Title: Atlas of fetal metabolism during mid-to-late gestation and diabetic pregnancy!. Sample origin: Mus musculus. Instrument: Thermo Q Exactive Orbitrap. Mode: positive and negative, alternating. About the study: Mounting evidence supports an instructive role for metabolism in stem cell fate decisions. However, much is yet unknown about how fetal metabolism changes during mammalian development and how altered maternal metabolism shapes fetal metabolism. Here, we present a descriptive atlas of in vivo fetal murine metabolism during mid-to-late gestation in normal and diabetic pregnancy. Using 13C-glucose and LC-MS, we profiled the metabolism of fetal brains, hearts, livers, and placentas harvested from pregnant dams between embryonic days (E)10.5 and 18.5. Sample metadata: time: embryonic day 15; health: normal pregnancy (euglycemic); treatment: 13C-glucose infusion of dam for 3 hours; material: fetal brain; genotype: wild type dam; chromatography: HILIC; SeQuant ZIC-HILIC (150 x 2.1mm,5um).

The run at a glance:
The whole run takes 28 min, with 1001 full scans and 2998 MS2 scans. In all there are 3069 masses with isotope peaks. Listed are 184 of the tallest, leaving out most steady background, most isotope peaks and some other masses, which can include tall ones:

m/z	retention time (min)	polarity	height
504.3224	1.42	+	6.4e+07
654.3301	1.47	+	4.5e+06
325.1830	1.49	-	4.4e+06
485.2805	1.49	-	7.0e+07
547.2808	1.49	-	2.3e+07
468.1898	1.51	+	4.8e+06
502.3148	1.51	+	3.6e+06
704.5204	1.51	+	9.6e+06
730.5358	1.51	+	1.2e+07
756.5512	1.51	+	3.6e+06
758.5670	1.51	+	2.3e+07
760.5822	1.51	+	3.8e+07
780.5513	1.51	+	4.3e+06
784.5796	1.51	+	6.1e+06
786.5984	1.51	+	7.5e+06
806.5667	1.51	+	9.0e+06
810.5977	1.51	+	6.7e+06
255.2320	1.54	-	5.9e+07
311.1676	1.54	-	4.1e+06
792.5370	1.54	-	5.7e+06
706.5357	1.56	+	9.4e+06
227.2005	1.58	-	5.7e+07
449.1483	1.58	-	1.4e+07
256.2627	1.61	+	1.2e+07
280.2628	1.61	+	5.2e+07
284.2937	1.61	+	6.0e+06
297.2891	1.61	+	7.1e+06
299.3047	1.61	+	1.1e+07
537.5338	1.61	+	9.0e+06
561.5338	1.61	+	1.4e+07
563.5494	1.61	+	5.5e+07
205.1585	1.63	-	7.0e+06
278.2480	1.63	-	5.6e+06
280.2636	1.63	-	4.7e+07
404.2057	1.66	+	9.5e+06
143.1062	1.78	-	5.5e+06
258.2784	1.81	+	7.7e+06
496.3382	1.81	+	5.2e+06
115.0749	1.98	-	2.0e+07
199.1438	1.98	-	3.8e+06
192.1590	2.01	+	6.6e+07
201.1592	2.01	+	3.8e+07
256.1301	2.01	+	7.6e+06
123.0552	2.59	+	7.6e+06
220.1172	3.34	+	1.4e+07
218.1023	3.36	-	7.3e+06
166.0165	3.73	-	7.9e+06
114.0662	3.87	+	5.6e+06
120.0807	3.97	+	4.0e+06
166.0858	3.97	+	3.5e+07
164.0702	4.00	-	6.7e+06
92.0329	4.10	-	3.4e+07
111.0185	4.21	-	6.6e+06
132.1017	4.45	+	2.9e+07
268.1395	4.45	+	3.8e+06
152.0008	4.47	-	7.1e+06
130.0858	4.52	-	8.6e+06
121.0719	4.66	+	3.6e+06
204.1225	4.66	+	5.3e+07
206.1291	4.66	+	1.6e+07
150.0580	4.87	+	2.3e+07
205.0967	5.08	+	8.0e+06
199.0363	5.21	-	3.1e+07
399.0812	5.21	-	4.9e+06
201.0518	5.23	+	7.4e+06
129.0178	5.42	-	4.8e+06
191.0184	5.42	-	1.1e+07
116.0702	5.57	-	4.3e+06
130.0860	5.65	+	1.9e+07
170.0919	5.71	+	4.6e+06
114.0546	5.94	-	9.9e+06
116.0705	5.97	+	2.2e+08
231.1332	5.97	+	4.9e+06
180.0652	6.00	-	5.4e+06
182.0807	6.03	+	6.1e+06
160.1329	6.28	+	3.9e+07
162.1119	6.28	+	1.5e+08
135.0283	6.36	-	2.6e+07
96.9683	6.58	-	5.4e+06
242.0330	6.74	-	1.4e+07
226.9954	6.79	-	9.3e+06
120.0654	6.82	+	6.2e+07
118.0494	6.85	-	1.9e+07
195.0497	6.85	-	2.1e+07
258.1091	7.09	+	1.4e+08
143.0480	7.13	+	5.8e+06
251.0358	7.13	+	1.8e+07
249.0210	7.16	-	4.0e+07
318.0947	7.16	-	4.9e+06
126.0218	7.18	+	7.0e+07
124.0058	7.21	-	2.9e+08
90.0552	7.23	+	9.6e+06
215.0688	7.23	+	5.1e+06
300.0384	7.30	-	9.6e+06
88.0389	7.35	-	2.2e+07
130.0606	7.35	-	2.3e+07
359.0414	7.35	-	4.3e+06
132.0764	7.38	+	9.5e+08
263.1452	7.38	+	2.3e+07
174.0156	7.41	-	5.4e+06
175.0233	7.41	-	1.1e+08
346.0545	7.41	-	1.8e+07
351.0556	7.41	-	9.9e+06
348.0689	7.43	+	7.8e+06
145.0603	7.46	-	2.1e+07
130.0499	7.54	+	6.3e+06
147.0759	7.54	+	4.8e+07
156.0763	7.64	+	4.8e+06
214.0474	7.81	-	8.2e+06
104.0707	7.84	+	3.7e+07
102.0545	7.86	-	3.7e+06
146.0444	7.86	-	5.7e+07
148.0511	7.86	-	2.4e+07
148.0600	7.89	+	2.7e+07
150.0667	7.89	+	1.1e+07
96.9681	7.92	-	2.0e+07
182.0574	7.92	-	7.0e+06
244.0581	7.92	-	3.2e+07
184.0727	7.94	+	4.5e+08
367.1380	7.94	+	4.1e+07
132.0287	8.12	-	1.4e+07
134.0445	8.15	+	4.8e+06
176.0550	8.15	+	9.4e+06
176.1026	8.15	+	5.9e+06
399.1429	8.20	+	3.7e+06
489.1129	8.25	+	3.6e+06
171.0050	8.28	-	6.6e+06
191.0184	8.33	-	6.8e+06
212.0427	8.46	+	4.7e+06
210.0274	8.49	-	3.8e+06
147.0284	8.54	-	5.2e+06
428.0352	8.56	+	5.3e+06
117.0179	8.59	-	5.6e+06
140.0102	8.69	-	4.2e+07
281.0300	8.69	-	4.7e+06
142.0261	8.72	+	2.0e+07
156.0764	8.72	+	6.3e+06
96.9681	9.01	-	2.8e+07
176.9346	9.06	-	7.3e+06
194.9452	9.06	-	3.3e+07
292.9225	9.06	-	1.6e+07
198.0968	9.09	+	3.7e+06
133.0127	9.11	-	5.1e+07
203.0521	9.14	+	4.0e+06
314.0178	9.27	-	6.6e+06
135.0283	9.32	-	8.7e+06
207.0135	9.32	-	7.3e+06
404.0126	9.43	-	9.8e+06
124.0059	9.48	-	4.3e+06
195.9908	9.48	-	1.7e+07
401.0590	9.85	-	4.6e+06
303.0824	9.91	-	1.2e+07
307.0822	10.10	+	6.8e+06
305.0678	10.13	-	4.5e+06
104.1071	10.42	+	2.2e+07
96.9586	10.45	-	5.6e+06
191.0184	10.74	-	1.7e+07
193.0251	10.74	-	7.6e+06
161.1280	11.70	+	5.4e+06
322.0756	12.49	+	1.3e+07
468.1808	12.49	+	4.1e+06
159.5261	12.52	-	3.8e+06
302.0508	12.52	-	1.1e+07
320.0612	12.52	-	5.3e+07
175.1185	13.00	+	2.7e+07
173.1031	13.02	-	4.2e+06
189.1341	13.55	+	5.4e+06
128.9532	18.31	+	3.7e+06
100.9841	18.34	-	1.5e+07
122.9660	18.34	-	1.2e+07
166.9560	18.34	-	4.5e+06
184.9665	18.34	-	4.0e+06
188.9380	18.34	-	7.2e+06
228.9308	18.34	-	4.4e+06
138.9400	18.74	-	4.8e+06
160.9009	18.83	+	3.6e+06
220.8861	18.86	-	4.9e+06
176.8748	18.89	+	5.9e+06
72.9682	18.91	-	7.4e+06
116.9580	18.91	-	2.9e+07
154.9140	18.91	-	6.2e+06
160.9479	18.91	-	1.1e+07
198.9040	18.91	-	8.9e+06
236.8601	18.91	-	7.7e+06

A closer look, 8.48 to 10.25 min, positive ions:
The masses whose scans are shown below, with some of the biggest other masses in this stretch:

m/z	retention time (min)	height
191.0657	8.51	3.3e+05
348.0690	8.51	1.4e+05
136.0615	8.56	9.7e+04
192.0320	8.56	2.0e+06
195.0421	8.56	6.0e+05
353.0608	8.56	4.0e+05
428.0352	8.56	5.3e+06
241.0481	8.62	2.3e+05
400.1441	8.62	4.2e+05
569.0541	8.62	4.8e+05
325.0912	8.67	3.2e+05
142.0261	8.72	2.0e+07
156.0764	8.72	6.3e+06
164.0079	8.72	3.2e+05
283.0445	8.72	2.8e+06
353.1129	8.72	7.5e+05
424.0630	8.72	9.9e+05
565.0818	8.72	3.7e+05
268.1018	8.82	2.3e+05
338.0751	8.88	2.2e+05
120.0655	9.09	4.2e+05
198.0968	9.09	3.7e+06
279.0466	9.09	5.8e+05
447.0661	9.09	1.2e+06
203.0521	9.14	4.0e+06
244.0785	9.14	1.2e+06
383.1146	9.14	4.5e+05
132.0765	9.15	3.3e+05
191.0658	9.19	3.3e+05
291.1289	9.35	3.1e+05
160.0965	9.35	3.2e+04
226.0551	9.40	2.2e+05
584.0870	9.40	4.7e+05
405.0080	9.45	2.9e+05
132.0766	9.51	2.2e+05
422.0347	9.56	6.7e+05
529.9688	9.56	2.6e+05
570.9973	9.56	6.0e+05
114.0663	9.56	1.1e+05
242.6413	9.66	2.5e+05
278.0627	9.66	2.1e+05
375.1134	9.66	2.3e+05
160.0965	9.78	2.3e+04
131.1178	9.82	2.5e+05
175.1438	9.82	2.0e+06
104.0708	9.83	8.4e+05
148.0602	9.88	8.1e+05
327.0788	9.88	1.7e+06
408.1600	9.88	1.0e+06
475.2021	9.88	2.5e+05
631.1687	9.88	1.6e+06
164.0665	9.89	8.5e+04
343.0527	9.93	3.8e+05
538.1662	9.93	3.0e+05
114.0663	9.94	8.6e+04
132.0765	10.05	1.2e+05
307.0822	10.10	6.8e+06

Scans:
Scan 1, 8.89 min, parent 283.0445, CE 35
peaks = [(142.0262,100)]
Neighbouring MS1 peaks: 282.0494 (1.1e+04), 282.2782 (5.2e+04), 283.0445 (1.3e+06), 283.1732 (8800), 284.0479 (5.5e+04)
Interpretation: Ion formula C4H17N2O8P2+; adduct and structure open. Estimated probability 0.93.
Peak assignments:
  142.0262: C2H9NO4P+

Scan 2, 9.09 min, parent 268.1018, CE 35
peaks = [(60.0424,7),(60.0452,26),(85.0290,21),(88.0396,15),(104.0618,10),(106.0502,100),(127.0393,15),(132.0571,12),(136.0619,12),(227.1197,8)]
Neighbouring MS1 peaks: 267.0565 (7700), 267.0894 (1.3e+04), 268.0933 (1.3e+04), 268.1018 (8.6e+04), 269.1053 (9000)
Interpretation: Likely formula C9H17NO8 ([M+H]+, ion C9H18NO8+). Estimated probability 0.95.
Ranked candidates for C9H17NO8 [M+H]+:
  O-(alpha-mannosyl)-serine, NC(COC1OC(CO)C(O)C(O)C1O)C(=O)O, p=0.14
  O=C(O)C(CO)NC1OC(CO)C(O)C(O)C1O, p=0.14
  other, p=0.72
Peak assignments:
  60.0452: C2H6NO+
  85.0290: C4H5O2+
  88.0396: C3H6NO2+
  106.0502: C3H8NO3+
  127.0393: C6H7O3+

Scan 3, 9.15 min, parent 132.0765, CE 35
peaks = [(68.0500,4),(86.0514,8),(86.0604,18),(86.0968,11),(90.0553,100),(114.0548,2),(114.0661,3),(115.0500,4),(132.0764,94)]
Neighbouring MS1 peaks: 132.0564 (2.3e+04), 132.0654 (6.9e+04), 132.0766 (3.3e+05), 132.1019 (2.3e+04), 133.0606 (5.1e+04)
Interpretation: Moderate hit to Creatine, CN(CC(=O)O)C(=N)N; C4H9N3O2 as [M+H]+. The formula is firmer than the structure. (Carboxylic acids and derivatives).
Peak assignments:
  90.0553: C3H8NO2+ (CH2N2 lost)
  114.0661: C4H8N3O+ (H2O lost)
  115.0500: C4H7N2O2+ (NH3 lost)
  132.0764: precursor

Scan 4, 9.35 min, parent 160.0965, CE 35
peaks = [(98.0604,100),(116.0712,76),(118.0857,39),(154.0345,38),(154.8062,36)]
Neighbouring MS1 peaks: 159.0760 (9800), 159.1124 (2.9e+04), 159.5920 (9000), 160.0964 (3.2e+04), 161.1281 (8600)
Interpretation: Ion formula C7H14NO3+; adduct and structure open. Estimated probability 0.97.
Ranked candidates for C7H13NO3 [M+H]+:
  8-azabicyclo[3.2.1]octane-1,2,7-triol, OC1CCC2CC(O)C1(O)N2, p=0.22
  8-azabicyclo[3.2.1]octane-2,3,6-triol, OC1CC2NC1CC(O)C2O, p=0.05
  other, p=0.73
Peak assignments:
  98.0604: C5H8NO+ (C2H6O2 lost)
  116.0712: C5H10NO2+ (C2H4O lost)
  118.0857: C5H12NO2+ (C2H2O lost)

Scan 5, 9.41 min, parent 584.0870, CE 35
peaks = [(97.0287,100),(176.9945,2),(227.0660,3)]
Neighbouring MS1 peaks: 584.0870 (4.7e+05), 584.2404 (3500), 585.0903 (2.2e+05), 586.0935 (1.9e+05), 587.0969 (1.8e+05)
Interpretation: [M+NH4]+ of Uridine diphosphate glucose (C15H24N2O17P2); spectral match. O=c1nc(O)ccn1C1OC(COP(=O)(O)OP(=O)(O)OC2OC(CO)C(O)C(O)C2O)C(O)C1O Isomers are not excluded. Class: Nucleosides, nucleotides, and analogues / Pyrimidine nucleotides.
Peak assignments:
  97.0287: C5H5O2+
  176.9945: C5H6O5P+
  227.0660: C9H11N2O5+

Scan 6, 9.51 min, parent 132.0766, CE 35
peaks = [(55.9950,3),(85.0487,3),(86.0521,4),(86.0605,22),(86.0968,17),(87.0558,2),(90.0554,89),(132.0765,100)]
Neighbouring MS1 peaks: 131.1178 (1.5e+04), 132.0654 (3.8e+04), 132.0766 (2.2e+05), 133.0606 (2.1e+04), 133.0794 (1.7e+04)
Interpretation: Tentatively Creatine, CN(CC(=O)O)C(=N)N (C4H9N3O2, [M+H]+). Estimated probability 0.68. Class: Carboxylic acids and derivatives.
Ranked candidates for C4H9N3O2 [M+H]+:
  Creatine, CN(CC(=O)O)C(=N)N, p=0.68
  other, p=0.32
Peak assignments:
  90.0554: C3H8NO2+ (CH2N2 lost)
  132.0765: precursor

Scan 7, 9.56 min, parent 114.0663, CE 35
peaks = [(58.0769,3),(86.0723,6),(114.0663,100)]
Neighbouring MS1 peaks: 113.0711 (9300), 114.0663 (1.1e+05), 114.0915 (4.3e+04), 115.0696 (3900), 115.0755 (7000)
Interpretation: Ion formula C4H8N3O+; adduct and structure open. A better scan would help confirm this.

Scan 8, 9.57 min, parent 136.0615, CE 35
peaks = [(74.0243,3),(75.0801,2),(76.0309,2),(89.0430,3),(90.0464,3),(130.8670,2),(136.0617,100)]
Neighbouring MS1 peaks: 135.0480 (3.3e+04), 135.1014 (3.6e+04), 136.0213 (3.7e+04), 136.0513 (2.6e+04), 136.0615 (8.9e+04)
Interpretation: Ion formula probably C5H6N5+.

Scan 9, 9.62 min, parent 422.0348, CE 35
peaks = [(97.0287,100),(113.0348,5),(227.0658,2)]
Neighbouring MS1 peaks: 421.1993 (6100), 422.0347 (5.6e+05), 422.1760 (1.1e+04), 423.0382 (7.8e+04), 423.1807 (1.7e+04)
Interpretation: Likely Uridine 5'-diphosphate, O=c1ccn(C2OC(COP(=O)(O)OP(=O)(O)O)C(O)C2O)c(=O)[nH]1 (C9H14N2O12P2, [M+NH4]+). Estimated probability 0.88. Class: Pyrimidine nucleotides.
Ranked candidates for C9H14N2O12P2 [M+NH4]+:
  Uridine 5'-diphosphate, O=c1ccn(C2OC(COP(=O)(O)OP(=O)(O)O)C(O)C2O)c(=O)[nH]1, p=0.88
  other, p=0.12
Peak assignments:
  97.0287: C5H5O2+
  113.0348: C4H5N2O2+ (*n1ccc(=O)[nH]c1=O)

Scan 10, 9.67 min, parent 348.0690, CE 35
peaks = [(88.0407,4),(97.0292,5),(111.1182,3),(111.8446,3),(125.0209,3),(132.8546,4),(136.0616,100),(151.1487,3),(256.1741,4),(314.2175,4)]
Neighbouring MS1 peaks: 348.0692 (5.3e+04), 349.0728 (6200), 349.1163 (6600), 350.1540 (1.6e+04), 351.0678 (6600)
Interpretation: Tentatively adenosine 5'-monophosphate, Nc1ncnc2c1ncn2C1OC(COP(=O)(O)O)C(O)C1O (C10H14N5O7P, [M+H]+). Estimated probability 0.55.
Ranked candidates for C10H14N5O7P [M+H]+:
  adenosine 5'-monophosphate, Nc1ncnc2c1ncn2C1OC(COP(=O)(O)O)C(O)C1O, p=0.55
  2'-Deoxyguanosine 5'-monophosphate, Nc1nc(O)c2ncn(C3CC(O)C(COP(=O)(O)O)O3)c2n1, p=0.19
  other, p=0.26
Peak assignments:
  97.0292: C5H5O2+
  136.0616: C5H6N5+

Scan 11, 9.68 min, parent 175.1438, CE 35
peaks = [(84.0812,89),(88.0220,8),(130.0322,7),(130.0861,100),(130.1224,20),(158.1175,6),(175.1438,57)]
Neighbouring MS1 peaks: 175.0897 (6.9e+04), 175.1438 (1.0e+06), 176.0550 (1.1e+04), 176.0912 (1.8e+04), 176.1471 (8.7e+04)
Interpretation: Likely formula C8H18N2O2 ([M+H]+, ion C8H19N2O2+). Estimated probability 0.81. Class: Carboxylic acids and derivatives.
Ranked candidates for C8H18N2O2 [M+H]+:
  N6,N6-Dimethyllysine, CN(C)CCCCC(N)C(=O)O, p=0.38
  2-amino-6-(ethylamino)hexanoic acid, CCNCCCCC(N)C(=O)O, p=0.05
  other, p=0.57
Peak assignments:
  84.0812: C5H10N+ (C3H9NO2 lost)
  130.0861: C6H12NO2+ (C2H7N lost)
  130.1224: C7H16NO+ (CH3NO lost)
  158.1175: C8H16NO2+ (NH3 lost)
  175.1438: precursor

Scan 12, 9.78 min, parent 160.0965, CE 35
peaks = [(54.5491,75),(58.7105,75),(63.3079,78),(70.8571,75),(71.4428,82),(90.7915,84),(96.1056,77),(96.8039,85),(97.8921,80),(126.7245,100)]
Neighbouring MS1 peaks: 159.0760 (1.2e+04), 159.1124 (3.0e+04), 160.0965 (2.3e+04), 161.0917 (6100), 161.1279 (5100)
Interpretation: Ion formula probably C7H14NO3+. A better scan would help confirm this. Some main peaks are unassigned, so the spectrum may be mixed.

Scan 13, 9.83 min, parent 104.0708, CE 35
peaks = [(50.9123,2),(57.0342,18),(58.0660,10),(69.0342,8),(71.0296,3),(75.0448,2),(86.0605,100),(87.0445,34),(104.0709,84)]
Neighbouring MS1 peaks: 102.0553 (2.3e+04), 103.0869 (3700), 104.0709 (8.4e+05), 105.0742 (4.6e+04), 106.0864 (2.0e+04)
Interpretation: Tentatively 3-aminoisobutanoic acid, CC(CN)C(=O)O (C4H9NO2, [M+H]+). Estimated probability 0.61.
Ranked candidates for C4H9NO2 [M+H]+:
  3-aminoisobutanoic acid, CC(CN)C(=O)O, p=0.61
  other, p=0.39
Peak assignments:
  57.0342: C3H5O+ (CH5NO lost)
  58.0660: C3H8N+ (CH2O2 lost)
  69.0342: C4H5O+ (H2O + NH3 lost)
  86.0605: C4H8NO+ (H2O lost)
  87.0445: C4H7O2+ (NH3 lost)
  104.0709: precursor

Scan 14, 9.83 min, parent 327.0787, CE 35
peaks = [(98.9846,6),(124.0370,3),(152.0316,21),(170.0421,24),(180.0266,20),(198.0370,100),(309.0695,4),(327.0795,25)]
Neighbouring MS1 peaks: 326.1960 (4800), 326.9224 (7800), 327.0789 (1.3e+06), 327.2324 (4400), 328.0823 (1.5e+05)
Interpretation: Likely spaglumic acid, CC(=O)NC(CC(=O)O)C(=O)NC(CCC(=O)O)C(=O)O or a close isomer (C11H16N2O8, [M+Na]+). Estimated probability 0.83. Class: Carboxylic acids and derivatives.
Peak assignments:
  152.0316: C5H7NNaO3+
  170.0421: C5H9NNaO4+
  180.0266: C6H7NNaO4+
  198.0370: C6H9NNaO5+
  327.0795: precursor

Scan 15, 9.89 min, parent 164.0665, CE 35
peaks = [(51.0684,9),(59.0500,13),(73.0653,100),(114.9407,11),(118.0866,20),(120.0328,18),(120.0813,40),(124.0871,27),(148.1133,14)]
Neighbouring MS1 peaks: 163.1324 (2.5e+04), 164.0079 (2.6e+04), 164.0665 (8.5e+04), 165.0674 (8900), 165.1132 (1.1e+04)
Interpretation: Unknown.

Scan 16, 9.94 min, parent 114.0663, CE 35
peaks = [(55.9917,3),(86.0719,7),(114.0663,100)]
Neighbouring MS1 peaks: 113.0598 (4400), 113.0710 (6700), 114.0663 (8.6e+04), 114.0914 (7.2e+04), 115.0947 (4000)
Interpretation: Ion formula C4H8N3O+; adduct and structure open. A better scan would help confirm this. Estimated probability 0.90.
Ranked candidates:
  Creatine, CN(CC(=O)O)C(=N)N as [M+H-H2O]+, p=0.22
  Creatinine, CN1CC(=O)NC1=N as [M+H]+, p=0.04
  4-methyl-1,5-dihydro-1,2,4-triazole-3-carbaldehyde, CN1CNN=C1C=O as [M+H]+, p=0.04
  other, p=0.70
Peak assignments:
  86.0719: C3H8N3+ (CO lost)
  114.0663: precursor

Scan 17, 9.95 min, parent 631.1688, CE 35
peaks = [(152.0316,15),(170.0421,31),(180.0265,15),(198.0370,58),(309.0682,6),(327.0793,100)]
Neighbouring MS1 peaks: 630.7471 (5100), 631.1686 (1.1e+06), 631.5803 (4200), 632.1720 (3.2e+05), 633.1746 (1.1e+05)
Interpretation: Appears at about the same time as scan 14, and together they fit one molecule, C11H16N2O8, as [M+Na]+ there and [2M+Na]+ here. So this ion is probably C22H32N4NaO16+.
Peak assignments:
  152.0316: C5H7NNaO3+
  170.0421: C5H9NNaO4+
  180.0265: C6H7NNaO4+
  198.0370: C6H9NNaO5+

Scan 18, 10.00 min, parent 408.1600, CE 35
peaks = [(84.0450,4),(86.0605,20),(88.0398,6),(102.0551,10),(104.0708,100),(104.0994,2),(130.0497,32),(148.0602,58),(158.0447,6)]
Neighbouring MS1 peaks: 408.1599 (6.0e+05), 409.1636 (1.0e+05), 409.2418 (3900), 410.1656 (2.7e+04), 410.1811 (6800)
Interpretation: Small ions: 130.0497 C5H8NO3+, 104.0708 C4H10NO2+, 102.0551 C4H8NO2+, 88.0398 C3H6NO2+, 86.0605 C4H8NO+.

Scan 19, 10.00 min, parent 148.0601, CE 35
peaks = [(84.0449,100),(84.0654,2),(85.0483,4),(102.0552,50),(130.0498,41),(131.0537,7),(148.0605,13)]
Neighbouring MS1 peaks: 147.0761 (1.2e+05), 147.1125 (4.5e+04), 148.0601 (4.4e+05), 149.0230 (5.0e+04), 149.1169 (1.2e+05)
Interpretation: C5H9NO4, seen as [M+H]+. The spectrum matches glutamic acid, OC(=O)CCC(N)C(=O)O (MSI level 2). Compound class: Organic acids and derivatives / Carboxylic acids and derivatives.
Peak assignments:
  84.0449: C4H6NO+ (CH2O2 + H2O lost)
  102.0552: C4H8NO2+ (CH2O2 lost)
  130.0498: C5H8NO3+ (H2O lost)
  148.0605: precursor

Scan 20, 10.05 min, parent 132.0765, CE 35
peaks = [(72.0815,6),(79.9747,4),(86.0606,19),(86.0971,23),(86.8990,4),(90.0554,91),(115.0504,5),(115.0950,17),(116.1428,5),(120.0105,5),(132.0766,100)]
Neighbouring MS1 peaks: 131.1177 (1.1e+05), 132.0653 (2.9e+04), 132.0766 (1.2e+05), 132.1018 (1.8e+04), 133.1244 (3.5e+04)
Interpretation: Tentatively Creatine, CN(CC(=O)O)C(=N)N (C4H9N3O2, [M+H]+). Estimated probability 0.66. Class: Carboxylic acids and derivatives.
Ranked candidates for C4H9N3O2 [M+H]+:
  Creatine, CN(CC(=O)O)C(=N)N, p=0.66
  other, p=0.34
Peak assignments:
  90.0554: C3H8NO2+ (CH2N2 lost)
  115.0504: C4H7N2O2+ (NH3 lost)
  132.0766: precursor

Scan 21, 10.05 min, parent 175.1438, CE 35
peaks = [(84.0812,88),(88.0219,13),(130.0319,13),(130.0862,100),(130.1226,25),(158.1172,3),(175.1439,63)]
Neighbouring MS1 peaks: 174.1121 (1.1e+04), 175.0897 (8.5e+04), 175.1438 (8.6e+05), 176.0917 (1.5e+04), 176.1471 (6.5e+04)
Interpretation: Likely formula C8H18N2O2 ([M+H]+, ion C8H19N2O2+). Estimated probability 0.81. Class: Carboxylic acids and derivatives.
Ranked candidates for C8H18N2O2 [M+H]+:
  N6,N6-Dimethyllysine, CN(C)CCCCC(N)C(=O)O, p=0.38
  2-amino-6-(ethylamino)hexanoic acid, CCNCCCCC(N)C(=O)O, p=0.05
  other, p=0.57
Peak assignments:
  84.0812: C5H10N+ (C3H9NO2 lost)
  130.0862: C6H12NO2+ (C2H7N lost)
  130.1226: C7H16NO+ (CH3NO lost)
  175.1439: precursor

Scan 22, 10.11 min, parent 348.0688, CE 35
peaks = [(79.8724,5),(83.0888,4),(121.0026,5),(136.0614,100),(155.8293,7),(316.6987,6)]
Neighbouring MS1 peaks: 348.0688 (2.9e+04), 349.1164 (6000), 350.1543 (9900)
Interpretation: Likely formula C10H14N5O7P ([M+H]+, ion C10H15N5O7P+). Estimated probability 0.70.
Ranked candidates for C10H14N5O7P [M+H]+:
  2'-Adenylic acid, Nc1ncnc2c1ncn2C1OC(CO)C(O)C1OP(=O)(O)O, p=0.28
  3'-AMP, Nc1ncnc2c1ncn2C1OC(CO)C(OP(=O)(O)O)C1O, p=0.04
  other, p=0.68

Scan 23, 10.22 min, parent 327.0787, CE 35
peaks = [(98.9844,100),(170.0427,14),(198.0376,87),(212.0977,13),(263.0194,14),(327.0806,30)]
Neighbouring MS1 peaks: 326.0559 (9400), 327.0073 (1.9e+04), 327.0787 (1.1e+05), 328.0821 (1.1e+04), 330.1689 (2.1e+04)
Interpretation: Ion formula probably C11H16N2NaO8+. Estimated probability 0.74. Class: Carboxylic acids and derivatives.
Peak assignments:
  170.0427: C5H9NNaO4+
  198.0376: C6H9NNaO5+
  327.0806: precursor

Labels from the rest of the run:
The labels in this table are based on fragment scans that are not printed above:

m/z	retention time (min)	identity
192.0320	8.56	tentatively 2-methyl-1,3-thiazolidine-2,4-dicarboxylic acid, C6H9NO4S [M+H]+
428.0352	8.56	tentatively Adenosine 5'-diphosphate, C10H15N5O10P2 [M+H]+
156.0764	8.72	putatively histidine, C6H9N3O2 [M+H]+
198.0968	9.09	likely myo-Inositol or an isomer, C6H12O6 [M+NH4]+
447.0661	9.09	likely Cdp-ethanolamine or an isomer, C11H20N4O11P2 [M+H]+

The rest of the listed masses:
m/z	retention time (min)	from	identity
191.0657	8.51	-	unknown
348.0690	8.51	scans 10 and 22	tentatively adenosine 5'-monophosphate, C10H14N5O7P [M+H]+
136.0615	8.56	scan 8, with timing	C5H6N5+, probably an in-source fragment of the molecule that gives 348.0690 (tentatively adenosine 5'-monophosphate)
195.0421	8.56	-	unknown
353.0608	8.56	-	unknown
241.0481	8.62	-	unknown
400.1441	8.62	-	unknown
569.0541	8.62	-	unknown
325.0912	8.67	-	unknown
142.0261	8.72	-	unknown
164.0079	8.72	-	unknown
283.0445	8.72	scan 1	C4H17N2O8P2+
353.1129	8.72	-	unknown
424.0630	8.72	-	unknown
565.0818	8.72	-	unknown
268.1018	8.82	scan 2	probably C9H17NO8 [M+H]+
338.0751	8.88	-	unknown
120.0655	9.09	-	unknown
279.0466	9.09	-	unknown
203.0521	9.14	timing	probably [M+Na]+ of the molecule that gives 198.0968 (likely myo-Inositol or an isomer)
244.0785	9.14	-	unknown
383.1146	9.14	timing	probably [2M+Na]+ of the molecule that gives 198.0968 (likely myo-Inositol or an isomer)
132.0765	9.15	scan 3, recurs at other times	tentatively Creatine or an isomer, C4H9N3O2 [M+H]+ (perhaps background, or a peak's tail)
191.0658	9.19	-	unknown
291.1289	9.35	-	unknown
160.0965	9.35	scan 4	C7H14NO3+
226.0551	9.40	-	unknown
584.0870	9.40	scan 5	putatively Uridine diphosphate glucose or an isomer, C15H24N2O17P2 [M+NH4]+
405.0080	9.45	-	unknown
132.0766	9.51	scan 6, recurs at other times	tentatively Creatine, C4H9N3O2 [M+H]+ (perhaps background, or a peak's tail)
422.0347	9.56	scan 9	likely Uridine 5'-diphosphate, C9H14N2O12P2 [M+NH4]+
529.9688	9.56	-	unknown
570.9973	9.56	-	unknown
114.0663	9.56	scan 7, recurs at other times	probably C4H8N3O+ (perhaps background, or a peak's tail)
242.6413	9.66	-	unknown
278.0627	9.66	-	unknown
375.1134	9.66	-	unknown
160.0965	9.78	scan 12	tentatively C7H14NO3+ (the spectrum may be mixed)
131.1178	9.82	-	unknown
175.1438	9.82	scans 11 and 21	probably C8H18N2O2 [M+H]+
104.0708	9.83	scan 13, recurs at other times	tentatively 3-aminoisobutanoic acid, C4H9NO2 [M+H]+ (perhaps background, or a peak's tail)
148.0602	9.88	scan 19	putatively glutamic acid, C5H9NO4 [M+H]+
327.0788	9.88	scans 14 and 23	likely spaglumic acid or an isomer, C11H16N2O8 [M+Na]+
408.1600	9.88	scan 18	unknown
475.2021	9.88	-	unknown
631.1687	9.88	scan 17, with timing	probably [2M+Na]+ of the molecule that gives 327.0788 (likely spaglumic acid or an isomer)
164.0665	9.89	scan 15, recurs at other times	unknown (perhaps background, or a peak's tail)
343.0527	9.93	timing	probably [M+K]+ of the molecule that gives 327.0788 (likely spaglumic acid or an isomer)
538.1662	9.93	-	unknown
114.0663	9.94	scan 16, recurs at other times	probably C4H8N3O+ (perhaps background, or a peak's tail)
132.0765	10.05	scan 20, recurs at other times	tentatively Creatine, C4H9N3O2 [M+H]+ (perhaps background, or a peak's tail)
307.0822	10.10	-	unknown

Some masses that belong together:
- At 8.51 min, 2 masses probably come from one molecule, tentatively adenosine 5'-monophosphate (C10H14N5O7P): 348.0690 [M+H]+ and 136.0615 fragment.
- At 9.09 min, 3 masses probably come from one molecule, likely myo-Inositol or an isomer (C6H12O6): 198.0968 [M+NH4]+, 203.0521 [M+Na]+ and 383.1146 [2M+Na]+.
- At 9.88 min, 3 masses probably come from one molecule, likely spaglumic acid or an isomer (C11H16N2O8): 327.0788 [M+Na]+, 343.0527 [M+K]+ and 631.1687 [2M+Na]+.